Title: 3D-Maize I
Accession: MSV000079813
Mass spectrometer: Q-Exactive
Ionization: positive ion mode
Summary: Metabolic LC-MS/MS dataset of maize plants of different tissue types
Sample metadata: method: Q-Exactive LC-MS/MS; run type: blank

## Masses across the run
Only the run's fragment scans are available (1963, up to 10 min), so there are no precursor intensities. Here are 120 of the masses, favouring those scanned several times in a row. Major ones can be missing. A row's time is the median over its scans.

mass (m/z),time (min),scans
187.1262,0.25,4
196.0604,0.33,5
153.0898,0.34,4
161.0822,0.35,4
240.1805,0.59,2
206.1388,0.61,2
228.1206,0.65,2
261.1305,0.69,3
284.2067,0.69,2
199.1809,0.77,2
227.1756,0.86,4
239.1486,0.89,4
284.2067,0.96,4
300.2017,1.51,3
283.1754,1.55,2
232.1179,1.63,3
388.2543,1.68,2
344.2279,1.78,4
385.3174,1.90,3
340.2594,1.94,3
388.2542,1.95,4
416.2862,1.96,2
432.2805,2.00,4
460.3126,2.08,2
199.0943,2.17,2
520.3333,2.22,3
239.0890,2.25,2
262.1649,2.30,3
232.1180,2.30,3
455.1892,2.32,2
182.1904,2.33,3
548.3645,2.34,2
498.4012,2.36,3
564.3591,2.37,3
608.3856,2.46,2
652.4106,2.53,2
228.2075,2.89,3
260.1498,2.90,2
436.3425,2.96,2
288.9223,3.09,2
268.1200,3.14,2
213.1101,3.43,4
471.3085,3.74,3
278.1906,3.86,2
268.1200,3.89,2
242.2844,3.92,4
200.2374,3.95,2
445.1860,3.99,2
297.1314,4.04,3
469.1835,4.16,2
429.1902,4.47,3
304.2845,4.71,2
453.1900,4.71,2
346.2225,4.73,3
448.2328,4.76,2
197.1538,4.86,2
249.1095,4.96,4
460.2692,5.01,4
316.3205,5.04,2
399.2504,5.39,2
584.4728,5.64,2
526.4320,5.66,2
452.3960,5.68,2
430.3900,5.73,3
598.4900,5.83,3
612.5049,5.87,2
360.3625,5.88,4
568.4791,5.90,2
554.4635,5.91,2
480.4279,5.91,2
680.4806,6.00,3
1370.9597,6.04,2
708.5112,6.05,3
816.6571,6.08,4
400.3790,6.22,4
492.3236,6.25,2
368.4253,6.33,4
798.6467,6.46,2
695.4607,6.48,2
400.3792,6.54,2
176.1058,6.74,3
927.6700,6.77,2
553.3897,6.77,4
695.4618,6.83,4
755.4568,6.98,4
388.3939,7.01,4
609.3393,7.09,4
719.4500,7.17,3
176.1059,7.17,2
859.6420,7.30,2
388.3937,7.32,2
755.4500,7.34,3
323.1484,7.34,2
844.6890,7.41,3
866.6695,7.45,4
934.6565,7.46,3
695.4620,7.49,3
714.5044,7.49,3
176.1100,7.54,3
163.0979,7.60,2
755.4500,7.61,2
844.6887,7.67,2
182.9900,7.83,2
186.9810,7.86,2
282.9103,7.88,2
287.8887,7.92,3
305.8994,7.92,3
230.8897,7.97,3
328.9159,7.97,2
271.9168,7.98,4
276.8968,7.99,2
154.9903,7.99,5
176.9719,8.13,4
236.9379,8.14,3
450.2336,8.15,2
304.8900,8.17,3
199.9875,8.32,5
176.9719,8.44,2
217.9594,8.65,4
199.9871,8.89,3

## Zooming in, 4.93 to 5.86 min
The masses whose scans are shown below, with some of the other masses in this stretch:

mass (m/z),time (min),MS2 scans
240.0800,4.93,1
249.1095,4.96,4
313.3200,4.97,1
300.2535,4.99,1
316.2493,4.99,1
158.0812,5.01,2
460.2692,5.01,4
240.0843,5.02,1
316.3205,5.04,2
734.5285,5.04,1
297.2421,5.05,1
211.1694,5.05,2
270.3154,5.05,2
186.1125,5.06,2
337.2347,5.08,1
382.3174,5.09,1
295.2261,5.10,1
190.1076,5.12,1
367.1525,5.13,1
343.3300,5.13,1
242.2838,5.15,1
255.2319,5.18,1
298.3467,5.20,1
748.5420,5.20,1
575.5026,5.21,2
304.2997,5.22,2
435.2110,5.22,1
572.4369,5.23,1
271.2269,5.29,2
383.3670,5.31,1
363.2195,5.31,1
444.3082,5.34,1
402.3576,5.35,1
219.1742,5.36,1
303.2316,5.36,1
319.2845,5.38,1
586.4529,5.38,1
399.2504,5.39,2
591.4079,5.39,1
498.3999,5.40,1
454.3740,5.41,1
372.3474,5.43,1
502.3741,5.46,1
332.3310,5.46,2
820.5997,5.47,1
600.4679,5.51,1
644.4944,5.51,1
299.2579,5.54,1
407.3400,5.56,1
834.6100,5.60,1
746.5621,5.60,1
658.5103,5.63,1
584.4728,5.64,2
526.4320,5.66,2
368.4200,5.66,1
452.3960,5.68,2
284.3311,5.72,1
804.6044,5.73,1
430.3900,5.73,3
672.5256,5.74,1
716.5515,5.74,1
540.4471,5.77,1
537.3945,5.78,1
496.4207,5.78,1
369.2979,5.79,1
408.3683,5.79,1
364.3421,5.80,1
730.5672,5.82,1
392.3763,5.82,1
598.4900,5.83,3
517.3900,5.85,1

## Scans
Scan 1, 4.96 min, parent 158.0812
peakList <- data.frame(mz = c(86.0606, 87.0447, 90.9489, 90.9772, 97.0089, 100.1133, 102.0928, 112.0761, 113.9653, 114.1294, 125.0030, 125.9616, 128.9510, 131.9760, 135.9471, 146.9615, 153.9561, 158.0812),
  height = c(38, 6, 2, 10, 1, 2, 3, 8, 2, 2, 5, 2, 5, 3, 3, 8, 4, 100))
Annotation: The ion is C7H12NO3+. Possibly formed in the source. Estimated probability 0.97.
Peaks:
- m/z 86.0606 C4H8NO+ (C3H4O2 lost)
- m/z 87.0447 C4H7O2+ (C3H5NO lost)
- m/z 112.0761 C6H10NO+ (CH2O2 lost)
- m/z 158.0812 precursor

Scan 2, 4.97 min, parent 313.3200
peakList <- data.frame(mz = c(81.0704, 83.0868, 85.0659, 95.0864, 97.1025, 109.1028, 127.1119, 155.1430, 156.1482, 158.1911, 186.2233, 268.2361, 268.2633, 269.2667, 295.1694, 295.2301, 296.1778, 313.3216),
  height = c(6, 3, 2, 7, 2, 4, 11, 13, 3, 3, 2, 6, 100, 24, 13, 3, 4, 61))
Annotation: Neutral losses: C2H7N to 268.2633. By mass alone: 127.1119 C8H15O+, 95.0864 C7H11+, 81.0704 C6H9+. No formula scored well. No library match.

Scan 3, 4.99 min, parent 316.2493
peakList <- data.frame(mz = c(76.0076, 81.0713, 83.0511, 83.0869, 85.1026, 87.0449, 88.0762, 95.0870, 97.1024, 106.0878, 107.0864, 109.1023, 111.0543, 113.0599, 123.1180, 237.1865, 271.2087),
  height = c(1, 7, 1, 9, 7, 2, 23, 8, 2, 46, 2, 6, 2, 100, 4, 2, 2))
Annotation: Tentative composition C17H34NO4+. Estimated probability 0.72.
Peaks:
- m/z 88.0762 C4H10NO+
- m/z 109.1023 C8H13+
- m/z 113.0599 C6H9O2+

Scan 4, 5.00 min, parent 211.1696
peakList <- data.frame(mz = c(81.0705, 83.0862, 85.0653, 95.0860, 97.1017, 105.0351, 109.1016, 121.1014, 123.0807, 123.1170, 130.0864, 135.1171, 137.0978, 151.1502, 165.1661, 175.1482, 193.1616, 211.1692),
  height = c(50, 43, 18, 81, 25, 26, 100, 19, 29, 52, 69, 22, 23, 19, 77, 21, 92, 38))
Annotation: The ion is C13H23O2+. Estimated probability 1.00.
Peaks:
- m/z 81.0705 C6H9+
- m/z 83.0862 C6H11+
- m/z 85.0653 C5H9O+
- m/z 95.0860 C7H11+
- m/z 97.1017 C7H13+
- m/z 109.1016 C8H13+
- m/z 121.1014 C9H13+ (C4H10O2 lost)
- m/z 123.0807 C8H11O+ (C5H12O lost)
- m/z 123.1170 C9H15+ (C4H8O2 lost)
- m/z 135.1171 C10H15+ (C3H8O2 lost)
- m/z 175.1482 C13H19+ (2 H2O lost)
- m/z 211.1692 precursor

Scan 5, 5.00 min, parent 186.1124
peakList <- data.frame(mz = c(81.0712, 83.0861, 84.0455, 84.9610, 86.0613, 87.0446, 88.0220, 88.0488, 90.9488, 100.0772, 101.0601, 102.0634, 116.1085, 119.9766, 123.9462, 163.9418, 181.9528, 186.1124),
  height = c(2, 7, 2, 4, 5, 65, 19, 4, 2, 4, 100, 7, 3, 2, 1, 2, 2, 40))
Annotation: The ion is C9H16NO3+. Estimated probability 0.99.
Peaks:
- m/z 83.0861 C6H11+
- m/z 87.0446 C4H7O2+ (C5H9NO lost)
- m/z 101.0601 C5H9O2+ (C4H7NO lost)
- m/z 186.1124 precursor

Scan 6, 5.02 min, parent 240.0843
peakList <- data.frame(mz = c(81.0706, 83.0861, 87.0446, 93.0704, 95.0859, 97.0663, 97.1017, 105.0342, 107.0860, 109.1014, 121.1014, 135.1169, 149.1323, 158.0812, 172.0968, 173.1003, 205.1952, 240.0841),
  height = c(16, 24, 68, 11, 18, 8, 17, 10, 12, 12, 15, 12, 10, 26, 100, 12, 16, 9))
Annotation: Likely formula C9H15NO5 ([M+Na]+, ion C9H15NNaO5+). Another ion of the same compound would help confirm this. Estimated probability 0.90.
Peaks:
- m/z 81.0706 C6H9+
- m/z 83.0861 C6H11+
- m/z 87.0446 C4H7O2+
- m/z 93.0704 C7H9+
- m/z 95.0859 C7H11+
- m/z 97.1017 C7H13+
- m/z 105.0342 C7H5O+
- m/z 107.0860 C8H11+
- m/z 109.1014 C8H13+
- m/z 158.0812 C7H12NO3+ (C2H3NaO2 lost)
- m/z 172.0968 C8H14NO3+ (CHNaO2 lost)
- m/z 240.0841 precursor

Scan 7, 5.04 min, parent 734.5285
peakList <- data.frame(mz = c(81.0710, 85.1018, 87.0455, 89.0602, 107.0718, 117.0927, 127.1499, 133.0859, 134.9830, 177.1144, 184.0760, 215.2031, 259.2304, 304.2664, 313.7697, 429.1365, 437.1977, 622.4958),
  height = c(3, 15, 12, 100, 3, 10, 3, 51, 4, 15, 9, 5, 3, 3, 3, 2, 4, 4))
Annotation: Likely formula C35H72O14 ([M+NH4]+, ion C35H76NO14+). Estimated probability 0.85. Class: Organooxygen compounds. This scan alone may not settle the call.
Structure candidates for C35H72O14 [M+NH4]+, most likely first:
- 39% CCCCCCCCCOCCOCCOCCOCCOCCOCCOCCOCCOCCOCCOCCOCCOCCO
- 61% other
Peaks:
- m/z 85.1018 C6H13+
- m/z 89.0602 C4H9O2+
- m/z 133.0859 C6H13O3+
- m/z 177.1144 C11H15NO+•
- m/z 184.0760 C12H10NO+

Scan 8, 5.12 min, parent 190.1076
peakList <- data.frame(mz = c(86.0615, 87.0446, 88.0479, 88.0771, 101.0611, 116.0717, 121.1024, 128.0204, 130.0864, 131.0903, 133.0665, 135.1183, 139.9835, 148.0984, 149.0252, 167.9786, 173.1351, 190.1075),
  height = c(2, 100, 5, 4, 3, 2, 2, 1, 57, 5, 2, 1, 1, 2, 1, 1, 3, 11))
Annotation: The ion is C8H16NO4+. Estimated probability 1.00. Class: Carboxylic acids and derivatives.
Peaks:
- m/z 87.0446 C4H7O2+
- m/z 130.0864 C6H12NO2+ (C2H4O2 lost)
- m/z 190.1075 precursor

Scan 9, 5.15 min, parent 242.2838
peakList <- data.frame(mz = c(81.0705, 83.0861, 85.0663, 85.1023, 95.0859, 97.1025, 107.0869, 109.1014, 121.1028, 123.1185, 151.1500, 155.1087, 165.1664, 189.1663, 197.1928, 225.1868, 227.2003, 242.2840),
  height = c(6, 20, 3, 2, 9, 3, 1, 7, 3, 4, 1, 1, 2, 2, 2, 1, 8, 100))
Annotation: Tentative composition C16H36N+.

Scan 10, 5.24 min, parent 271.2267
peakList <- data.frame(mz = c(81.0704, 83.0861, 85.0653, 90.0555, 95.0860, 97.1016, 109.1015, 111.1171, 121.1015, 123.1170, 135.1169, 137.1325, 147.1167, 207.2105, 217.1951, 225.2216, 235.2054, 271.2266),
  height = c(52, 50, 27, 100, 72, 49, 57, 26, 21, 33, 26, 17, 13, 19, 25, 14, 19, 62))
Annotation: Likely formula C16H30O3 ([M+H]+, ion C16H31O3+). Estimated probability 0.88.
Peaks:
- m/z 81.0704 C6H9+
- m/z 83.0861 C6H11+
- m/z 85.0653 C5H9O+
- m/z 95.0860 C7H11+
- m/z 97.1016 C7H13+
- m/z 109.1015 C8H13+
- m/z 111.1171 C8H15+
- m/z 121.1015 C9H13+
- m/z 123.1170 C9H15+
- m/z 135.1169 C10H15+
- m/z 137.1325 C10H17+
- m/z 147.1167 C11H15+
- m/z 207.2105 C15H27+ (CH2O2 + H2O lost)
- m/z 217.1951 C16H25+ (3 H2O lost)
- m/z 225.2216 C15H29O+ (CH2O2 lost)
- m/z 271.2266 precursor

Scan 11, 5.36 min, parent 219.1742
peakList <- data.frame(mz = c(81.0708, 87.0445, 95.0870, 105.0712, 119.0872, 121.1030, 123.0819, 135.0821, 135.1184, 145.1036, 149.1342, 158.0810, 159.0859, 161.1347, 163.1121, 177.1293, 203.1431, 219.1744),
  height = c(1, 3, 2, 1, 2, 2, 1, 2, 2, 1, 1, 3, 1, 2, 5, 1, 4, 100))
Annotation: The ion is C15H23O+.

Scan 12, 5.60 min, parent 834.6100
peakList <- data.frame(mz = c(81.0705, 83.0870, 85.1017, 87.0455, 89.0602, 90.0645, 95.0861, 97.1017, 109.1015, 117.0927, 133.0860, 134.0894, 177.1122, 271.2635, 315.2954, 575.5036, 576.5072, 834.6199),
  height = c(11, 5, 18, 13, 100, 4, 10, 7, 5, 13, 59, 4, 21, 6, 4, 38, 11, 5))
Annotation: By mass alone: 133.0860 C6H13O3+, 97.1017 C7H13+, 95.0861 C7H11+, 89.0602 C4H9O2+, 85.1017 C6H13+, 81.0705 C6H9+. No formula scored well. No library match.

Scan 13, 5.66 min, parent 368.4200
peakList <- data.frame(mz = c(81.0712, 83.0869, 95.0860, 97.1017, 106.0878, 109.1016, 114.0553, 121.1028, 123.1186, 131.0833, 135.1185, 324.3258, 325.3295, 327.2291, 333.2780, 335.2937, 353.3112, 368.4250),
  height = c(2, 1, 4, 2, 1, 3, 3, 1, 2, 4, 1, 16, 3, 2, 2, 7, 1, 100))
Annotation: By mass alone: 114.0553 C5H8NO2+, 109.1016 C8H13+, 97.1017 C7H13+, 95.0860 C7H11+. No formula scored well. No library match.

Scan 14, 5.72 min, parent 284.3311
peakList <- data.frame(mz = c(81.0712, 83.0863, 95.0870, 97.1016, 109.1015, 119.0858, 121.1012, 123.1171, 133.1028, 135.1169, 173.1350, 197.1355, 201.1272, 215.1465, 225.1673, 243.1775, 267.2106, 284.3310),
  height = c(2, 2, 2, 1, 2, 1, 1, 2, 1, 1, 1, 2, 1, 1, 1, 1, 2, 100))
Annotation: Tentative composition C19H42N+. This scan alone may not settle the call.

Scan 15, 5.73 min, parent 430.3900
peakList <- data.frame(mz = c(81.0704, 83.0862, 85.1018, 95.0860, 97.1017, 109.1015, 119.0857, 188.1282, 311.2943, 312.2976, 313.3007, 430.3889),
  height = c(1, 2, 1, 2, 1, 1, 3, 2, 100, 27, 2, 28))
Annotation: Tentatively bis(2-hydroxyethyl)-methyl-(2-octadecanoyloxyethyl)azanium, CCCCCCCCCCCCCCCCCC(=O)OCC[N+](C)(CCO)CCO or a related isomer (C25H52NO4, [M]+). Estimated probability 0.62.
Peaks:
- m/z 311.2943 C20H39O2+
- m/z 430.3889 precursor

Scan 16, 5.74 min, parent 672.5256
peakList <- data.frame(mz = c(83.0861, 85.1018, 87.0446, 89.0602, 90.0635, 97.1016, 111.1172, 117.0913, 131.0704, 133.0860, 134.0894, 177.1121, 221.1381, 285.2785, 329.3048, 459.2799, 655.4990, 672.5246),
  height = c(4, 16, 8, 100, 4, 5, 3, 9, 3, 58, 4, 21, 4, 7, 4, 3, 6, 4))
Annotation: Likely formula C34H70O11 ([M+NH4]+, ion C34H74NO11+). Estimated probability 0.89. Class: Organooxygen compounds.
Structure candidates for C34H70O11 [M+NH4]+, most likely first:
- 28% CCCCCCCCCCCCCCOCCOCCOCCOCCOCCOCCOCCOCCOCCOCCO
- 5% CCCCCCCCCCCCC(C)OCCOCCOCCOCCOCCOCCOCCOCCOCCOCCO (in silico)
- 67% other
Peaks:
- m/z 85.1018 C6H13+
- m/z 87.0446 C4H7O2+
- m/z 89.0602 C4H9O2+
- m/z 97.1016 C7H13+
- m/z 117.0913 C6H13O2+
- m/z 133.0860 C6H13O3+
- m/z 177.1121 C8H17O4+
- m/z 655.4990 C34H71O11+ (NH3 lost)
- m/z 672.5246 precursor

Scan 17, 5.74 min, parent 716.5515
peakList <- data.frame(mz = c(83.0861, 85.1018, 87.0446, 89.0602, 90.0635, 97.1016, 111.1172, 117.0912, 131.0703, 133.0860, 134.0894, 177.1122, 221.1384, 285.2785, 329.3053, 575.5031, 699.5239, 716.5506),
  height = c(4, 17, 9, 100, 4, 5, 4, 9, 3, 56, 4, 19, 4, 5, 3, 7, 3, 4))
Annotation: Tentatively CCCCCCCCCCCCCCOCCOCCOCCOCCOCCOCCOCCOCCOCCOCCOCCO or a related isomer (C36H74O12, [M+NH4]+). Estimated probability 0.69.
Peaks:
- m/z 83.0861 C6H11+
- m/z 85.1018 C6H13+
- m/z 87.0446 C4H7O2+
- m/z 89.0602 C4H9O2+
- m/z 97.1016 C7H13+
- m/z 117.0912 C6H13O2+
- m/z 133.0860 C6H13O3+
- m/z 177.1122 C8H17O4+
- m/z 716.5506 precursor

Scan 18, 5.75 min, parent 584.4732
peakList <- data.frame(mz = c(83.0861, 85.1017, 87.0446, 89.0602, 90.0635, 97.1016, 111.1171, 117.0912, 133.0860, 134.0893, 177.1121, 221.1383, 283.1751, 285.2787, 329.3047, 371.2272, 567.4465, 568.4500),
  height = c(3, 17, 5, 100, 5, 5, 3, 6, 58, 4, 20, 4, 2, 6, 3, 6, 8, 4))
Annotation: Tentatively CCCCCCCCCCCCCCOCCOCCOCCOCCOCCOCCOCCOCCO or a related isomer (C30H62O9, [M+NH4]+). Estimated probability 0.65.
Peaks:
- m/z 85.1017 C6H13+
- m/z 87.0446 C4H7O2+
- m/z 89.0602 C4H9O2+
- m/z 97.1016 C7H13+
- m/z 117.0912 C6H13O2+
- m/z 133.0860 C6H13O3+
- m/z 177.1121 C8H17O4+
- m/z 285.2787 C18H37O2+
- m/z 567.4465 C30H63O9+ (NH3 lost)

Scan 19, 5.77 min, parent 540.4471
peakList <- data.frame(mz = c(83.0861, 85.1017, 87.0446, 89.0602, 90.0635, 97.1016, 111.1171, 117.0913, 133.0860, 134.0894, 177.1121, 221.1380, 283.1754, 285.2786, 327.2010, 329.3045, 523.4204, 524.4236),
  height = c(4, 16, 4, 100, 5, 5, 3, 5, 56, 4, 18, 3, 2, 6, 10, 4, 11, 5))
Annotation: Tentatively CCCCCCCCCCCCCCOCCOCCOCCOCCOCCOCCOCCO or a related isomer (C28H58O8, [M+NH4]+). Estimated probability 0.53.
Peaks:
- m/z 85.1017 C6H13+
- m/z 97.1016 C7H13+
- m/z 117.0913 C6H13O2+
- m/z 285.2786 C18H37O2+
- m/z 523.4204 C28H59O8+ (NH3 lost)

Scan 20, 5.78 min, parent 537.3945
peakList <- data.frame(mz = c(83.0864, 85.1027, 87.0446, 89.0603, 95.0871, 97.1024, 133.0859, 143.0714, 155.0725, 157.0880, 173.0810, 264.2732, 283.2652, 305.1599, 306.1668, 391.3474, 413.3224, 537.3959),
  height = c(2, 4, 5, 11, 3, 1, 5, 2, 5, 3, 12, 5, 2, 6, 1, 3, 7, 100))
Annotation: Tentative composition C35H53O4+. This scan alone may not settle the call.

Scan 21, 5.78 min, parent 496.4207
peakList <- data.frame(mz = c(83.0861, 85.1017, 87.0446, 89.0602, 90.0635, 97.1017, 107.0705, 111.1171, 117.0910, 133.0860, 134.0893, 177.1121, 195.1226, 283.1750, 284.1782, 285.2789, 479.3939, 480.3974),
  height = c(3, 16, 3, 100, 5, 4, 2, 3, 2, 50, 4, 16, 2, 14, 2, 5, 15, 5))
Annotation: Tentatively 3,6,9,12,15,18-Hexaoxadotriacontan-1-ol, CCCCCCCCCCCCCCOCCOCCOCCOCCOCCOCCO or a related isomer (C26H54O7, [M+NH4]+). Estimated probability 0.59. Class: Organooxygen compounds.
Peaks:
- m/z 85.1017 C6H13+
- m/z 283.1750 C12H27O7+
- m/z 479.3939 C26H55O7+ (NH3 lost)

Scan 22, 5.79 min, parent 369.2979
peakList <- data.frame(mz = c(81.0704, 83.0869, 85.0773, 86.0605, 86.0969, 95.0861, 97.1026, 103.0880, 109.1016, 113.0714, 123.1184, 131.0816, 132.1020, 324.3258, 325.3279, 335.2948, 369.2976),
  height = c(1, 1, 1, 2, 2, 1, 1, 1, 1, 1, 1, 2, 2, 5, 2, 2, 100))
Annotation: By mass alone: 132.1020 C6H14NO2+, 131.0816 C5H11N2O2+, 113.0714 C5H9N2O+, 109.1016 C8H13+, 95.0861 C7H11+, 86.0969 C5H12N+, 86.0605 C4H8NO+, 81.0704 C6H9+. No formula scored well. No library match.

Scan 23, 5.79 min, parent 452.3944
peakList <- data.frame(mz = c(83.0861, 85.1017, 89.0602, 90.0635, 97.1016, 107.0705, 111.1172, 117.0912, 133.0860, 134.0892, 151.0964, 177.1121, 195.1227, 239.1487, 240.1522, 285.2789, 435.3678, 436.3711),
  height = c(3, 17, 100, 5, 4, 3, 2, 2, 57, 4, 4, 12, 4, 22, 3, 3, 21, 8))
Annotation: Tentatively CCCCCCCCCCCCCCOCCOCCOCCOCCOCCO or a related isomer (C24H50O6, [M+NH4]+). Estimated probability 0.55. Class: Organooxygen compounds.
Peaks:
- m/z 85.1017 C6H13+
- m/z 97.1016 C7H13+
- m/z 239.1487 C10H23O6+
- m/z 435.3678 C24H51O6+ (NH3 lost)

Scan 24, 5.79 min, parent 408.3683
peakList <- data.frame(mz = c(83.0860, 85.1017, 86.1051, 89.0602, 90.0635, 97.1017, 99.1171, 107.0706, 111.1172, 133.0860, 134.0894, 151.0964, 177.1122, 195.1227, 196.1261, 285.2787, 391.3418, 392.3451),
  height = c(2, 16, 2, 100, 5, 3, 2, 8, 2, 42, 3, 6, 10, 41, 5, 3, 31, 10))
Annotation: Tentatively 2-[2-[2-(2-tetradecoxyethoxy)ethoxy]ethoxy]ethanol, CCCCCCCCCCCCCCOCCOCCOCCOCCO or a related isomer (C22H46O5, [M+NH4]+). Estimated probability 0.69. Class: Organooxygen compounds.
Peaks:
- m/z 85.1017 C6H13+
- m/z 107.0706 C4H11O3+
- m/z 151.0964 C6H15O4+
- m/z 195.1227 C8H19O5+
- m/z 391.3418 C22H47O5+ (NH3 lost)

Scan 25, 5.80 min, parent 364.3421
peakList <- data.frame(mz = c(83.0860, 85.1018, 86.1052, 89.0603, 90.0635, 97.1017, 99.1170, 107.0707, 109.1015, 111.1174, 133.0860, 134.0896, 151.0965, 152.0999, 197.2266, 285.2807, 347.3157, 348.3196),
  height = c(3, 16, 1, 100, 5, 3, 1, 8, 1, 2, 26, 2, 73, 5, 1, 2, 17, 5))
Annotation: Tentatively 2-[2-(2-tetradecoxyethoxy)ethoxy]ethanol, CCCCCCCCCCCCCCOCCOCCOCCO or a related isomer (C20H42O4, [M+NH4]+). Estimated probability 0.61. Class: Organooxygen compounds.
Peaks:
- m/z 85.1018 C6H13+
- m/z 107.0707 C4H11O3+
- m/z 151.0965 C6H15O4+
- m/z 347.3157 C20H43O4+ (NH3 lost)

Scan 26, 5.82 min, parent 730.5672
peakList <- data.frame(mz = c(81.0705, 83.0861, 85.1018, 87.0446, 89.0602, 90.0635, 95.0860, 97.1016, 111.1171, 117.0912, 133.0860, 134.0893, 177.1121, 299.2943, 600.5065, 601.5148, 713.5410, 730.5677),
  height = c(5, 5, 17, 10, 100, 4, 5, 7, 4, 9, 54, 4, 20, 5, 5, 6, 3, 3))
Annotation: Tentatively CCCCCCCCCCCCCCCOCCOCCOCCOCCOCCOCCOCCOCCOCCOCCOCCO or a related isomer (C37H76O12, [M+NH4]+). Estimated probability 0.52. Class: Organooxygen compounds.
Structure candidates for C37H76O12 [M+NH4]+, most likely first:
- 41% CCCCCCCCCCCCCCCOCCOCCOCCOCCOCCOCCOCCOCCOCCOCCOCCO
- 59% other
Peaks:
- m/z 81.0705 C6H9+
- m/z 83.0861 C6H11+
- m/z 85.1018 C6H13+
- m/z 87.0446 C4H7O2+
- m/z 89.0602 C4H9O2+
- m/z 95.0860 C7H11+
- m/z 97.1016 C7H13+
- m/z 117.0912 C6H13O2+
- m/z 133.0860 C6H13O3+
- m/z 177.1121 C8H17O4+
- m/z 299.2943 C19H39O2+
- m/z 730.5677 precursor

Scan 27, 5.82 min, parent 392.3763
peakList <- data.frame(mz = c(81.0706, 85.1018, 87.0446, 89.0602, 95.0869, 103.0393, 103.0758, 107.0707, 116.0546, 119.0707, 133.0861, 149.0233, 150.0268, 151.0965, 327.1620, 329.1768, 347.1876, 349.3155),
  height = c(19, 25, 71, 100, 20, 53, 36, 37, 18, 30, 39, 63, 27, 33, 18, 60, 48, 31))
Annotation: By mass alone: 133.0861 C6H13O3+, 119.0707 C5H11O3+, 107.0707 C4H11O3+, 103.0758 C5H11O2+, 103.0393 C4H7O3+, 89.0602 C4H9O2+, 87.0446 C4H7O2+, 85.1018 C6H13+, 81.0706 C6H9+. No formula scored well. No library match.

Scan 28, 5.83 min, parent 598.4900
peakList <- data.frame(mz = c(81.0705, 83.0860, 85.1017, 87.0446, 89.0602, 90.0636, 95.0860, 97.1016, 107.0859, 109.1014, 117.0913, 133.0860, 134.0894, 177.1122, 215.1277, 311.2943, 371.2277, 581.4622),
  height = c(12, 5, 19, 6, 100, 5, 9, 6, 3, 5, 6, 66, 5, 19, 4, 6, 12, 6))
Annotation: Tentatively CCCCCCCCCCCCCCCOCCOCCOCCOCCOCCOCCOCCOCCO or a related isomer (C31H64O9, [M+NH4]+). Estimated probability 0.66. Class: Organooxygen compounds.
Peaks:
- m/z 81.0705 C6H9+
- m/z 83.0860 C6H11+
- m/z 85.1017 C6H13+
- m/z 87.0446 C4H7O2+
- m/z 95.0860 C7H11+
- m/z 97.1016 C7H13+
- m/z 109.1014 C8H13+
- m/z 117.0913 C6H13O2+
- m/z 215.1277 C11H19O4+
- m/z 311.2943 C20H39O2+
- m/z 371.2277 C16H35O9+
- m/z 581.4622 C31H65O9+ (NH3 lost)

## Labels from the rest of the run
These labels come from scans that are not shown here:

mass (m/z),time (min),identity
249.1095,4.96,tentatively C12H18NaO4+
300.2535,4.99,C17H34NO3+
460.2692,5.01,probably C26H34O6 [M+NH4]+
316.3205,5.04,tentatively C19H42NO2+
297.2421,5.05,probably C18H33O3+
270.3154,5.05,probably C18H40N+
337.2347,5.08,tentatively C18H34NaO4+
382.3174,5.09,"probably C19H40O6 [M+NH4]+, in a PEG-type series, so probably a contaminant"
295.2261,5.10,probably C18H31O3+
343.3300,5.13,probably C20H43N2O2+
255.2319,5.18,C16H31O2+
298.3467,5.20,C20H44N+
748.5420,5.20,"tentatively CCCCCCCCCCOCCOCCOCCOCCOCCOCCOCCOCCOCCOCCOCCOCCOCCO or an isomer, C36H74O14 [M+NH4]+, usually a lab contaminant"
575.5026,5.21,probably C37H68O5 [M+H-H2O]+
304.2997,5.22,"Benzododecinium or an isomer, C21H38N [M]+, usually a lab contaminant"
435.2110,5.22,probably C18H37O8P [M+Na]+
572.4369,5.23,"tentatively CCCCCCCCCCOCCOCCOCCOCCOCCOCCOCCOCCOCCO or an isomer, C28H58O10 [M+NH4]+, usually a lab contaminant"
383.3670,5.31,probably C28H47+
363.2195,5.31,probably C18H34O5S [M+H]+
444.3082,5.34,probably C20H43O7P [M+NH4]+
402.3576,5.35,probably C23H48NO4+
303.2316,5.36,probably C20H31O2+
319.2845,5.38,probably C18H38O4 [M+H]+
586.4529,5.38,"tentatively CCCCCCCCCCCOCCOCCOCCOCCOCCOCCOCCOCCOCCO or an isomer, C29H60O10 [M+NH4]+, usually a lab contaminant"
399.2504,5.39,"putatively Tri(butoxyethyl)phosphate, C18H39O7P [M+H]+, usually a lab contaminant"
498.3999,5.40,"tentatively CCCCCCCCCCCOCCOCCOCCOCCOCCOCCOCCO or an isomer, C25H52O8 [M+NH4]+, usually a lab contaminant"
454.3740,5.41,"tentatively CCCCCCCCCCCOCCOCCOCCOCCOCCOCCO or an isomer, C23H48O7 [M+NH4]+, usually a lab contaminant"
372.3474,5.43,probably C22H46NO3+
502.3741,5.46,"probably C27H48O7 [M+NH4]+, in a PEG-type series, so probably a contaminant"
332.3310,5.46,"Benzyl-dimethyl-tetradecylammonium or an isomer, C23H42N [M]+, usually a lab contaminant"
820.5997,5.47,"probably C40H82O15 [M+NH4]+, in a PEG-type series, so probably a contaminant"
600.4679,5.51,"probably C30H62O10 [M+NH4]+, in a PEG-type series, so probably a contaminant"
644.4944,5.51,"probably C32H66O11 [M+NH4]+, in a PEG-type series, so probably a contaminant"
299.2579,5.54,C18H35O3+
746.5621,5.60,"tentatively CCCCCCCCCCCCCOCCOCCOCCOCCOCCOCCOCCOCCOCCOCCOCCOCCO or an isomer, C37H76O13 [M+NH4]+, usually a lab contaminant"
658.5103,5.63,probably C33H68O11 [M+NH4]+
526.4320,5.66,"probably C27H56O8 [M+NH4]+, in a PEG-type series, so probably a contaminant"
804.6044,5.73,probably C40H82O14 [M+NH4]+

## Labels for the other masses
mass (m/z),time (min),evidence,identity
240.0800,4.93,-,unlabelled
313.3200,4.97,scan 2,unlabelled
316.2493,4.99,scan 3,tentatively C17H34NO4+
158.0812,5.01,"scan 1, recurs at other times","probably C7H12NO3+ (perhaps background, or a peak's tail)"
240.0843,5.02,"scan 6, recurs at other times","probably C9H15NO5 [M+Na]+ (perhaps background, or a peak's tail)"
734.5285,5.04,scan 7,probably C35H72O14 [M+NH4]+
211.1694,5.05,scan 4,C13H23O2+
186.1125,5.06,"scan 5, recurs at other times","C9H16NO3+ (perhaps background, or a peak's tail)"
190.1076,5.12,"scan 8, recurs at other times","C8H16NO4+ (perhaps background, or a peak's tail)"
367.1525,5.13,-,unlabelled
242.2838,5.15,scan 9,tentatively C16H36N+
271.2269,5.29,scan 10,probably C16H30O3 [M+H]+
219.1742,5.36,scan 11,probably C15H23O+
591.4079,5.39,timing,"probably [M+Na]+ of the molecule that gives 586.4529 (tentatively CCCCCCCCCCCOCCOCCOCCOCCOCCOCCOCCOCCOCCO or an isomer), usually a lab contaminant"
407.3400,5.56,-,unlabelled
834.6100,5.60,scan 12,unlabelled
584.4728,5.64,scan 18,"tentatively CCCCCCCCCCCCCCOCCOCCOCCOCCOCCOCCOCCOCCO or an isomer, C30H62O9 [M+NH4]+, usually a lab contaminant"
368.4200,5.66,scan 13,unlabelled
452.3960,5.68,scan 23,"tentatively CCCCCCCCCCCCCCOCCOCCOCCOCCOCCO or an isomer, C24H50O6 [M+NH4]+, usually a lab contaminant"
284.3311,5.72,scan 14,tentatively C19H42N+
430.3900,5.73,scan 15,"tentatively bis(2-hydroxyethyl)-methyl-(2-octadecanoyloxyethyl)azanium or an isomer, C25H52NO4 [M]+, usually a lab contaminant"
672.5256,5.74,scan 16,"probably C34H70O11 [M+NH4]+, in a PEG-type series, so probably a contaminant"
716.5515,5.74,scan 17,"tentatively CCCCCCCCCCCCCCOCCOCCOCCOCCOCCOCCOCCOCCOCCOCCOCCO or an isomer, C36H74O12 [M+NH4]+, usually a lab contaminant"
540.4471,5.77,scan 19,"tentatively CCCCCCCCCCCCCCOCCOCCOCCOCCOCCOCCOCCO or an isomer, C28H58O8 [M+NH4]+, usually a lab contaminant"
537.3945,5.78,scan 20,tentatively C35H53O4+
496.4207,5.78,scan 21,"tentatively 3,6,9,12,15,18-Hexaoxadotriacontan-1-ol or an isomer, C26H54O7 [M+NH4]+, usually a lab contaminant"
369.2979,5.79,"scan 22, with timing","probably [M+Na]+ of the molecule that gives 364.3421 (tentatively 2-[2-(2-tetradecoxyethoxy)ethoxy]ethanol or an isomer), usually a lab contaminant"
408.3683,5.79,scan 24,"tentatively 2-[2-[2-(2-tetradecoxyethoxy)ethoxy]ethoxy]ethanol or an isomer, C22H46O5 [M+NH4]+, usually a lab contaminant"
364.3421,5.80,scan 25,"tentatively 2-[2-(2-tetradecoxyethoxy)ethoxy]ethanol or an isomer, C20H42O4 [M+NH4]+, usually a lab contaminant"
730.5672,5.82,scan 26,"tentatively CCCCCCCCCCCCCCCOCCOCCOCCOCCOCCOCCOCCOCCOCCOCCOCCO or an isomer, C37H76O12 [M+NH4]+, usually a lab contaminant"
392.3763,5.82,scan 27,unlabelled
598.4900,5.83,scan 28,"tentatively CCCCCCCCCCCCCCCOCCOCCOCCOCCOCCOCCOCCOCCO or an isomer, C31H64O9 [M+NH4]+, usually a lab contaminant"
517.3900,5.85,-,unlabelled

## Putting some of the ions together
- At 5.38 min, 2 masses probably come from one molecule, tentatively CCCCCCCCCCCOCCOCCOCCOCCOCCOCCOCCOCCOCCO or an isomer (C29H60O10), usually a lab contaminant: 586.4529 [M+NH4]+ and 591.4079 [M+Na]+.
- At 5.80 min, 2 masses probably come from one molecule, tentatively 2-[2-(2-tetradecoxyethoxy)ethoxy]ethanol or an isomer (C20H42O4), usually a lab contaminant: 364.3421 [M+NH4]+ and 369.2979 [M+Na]+.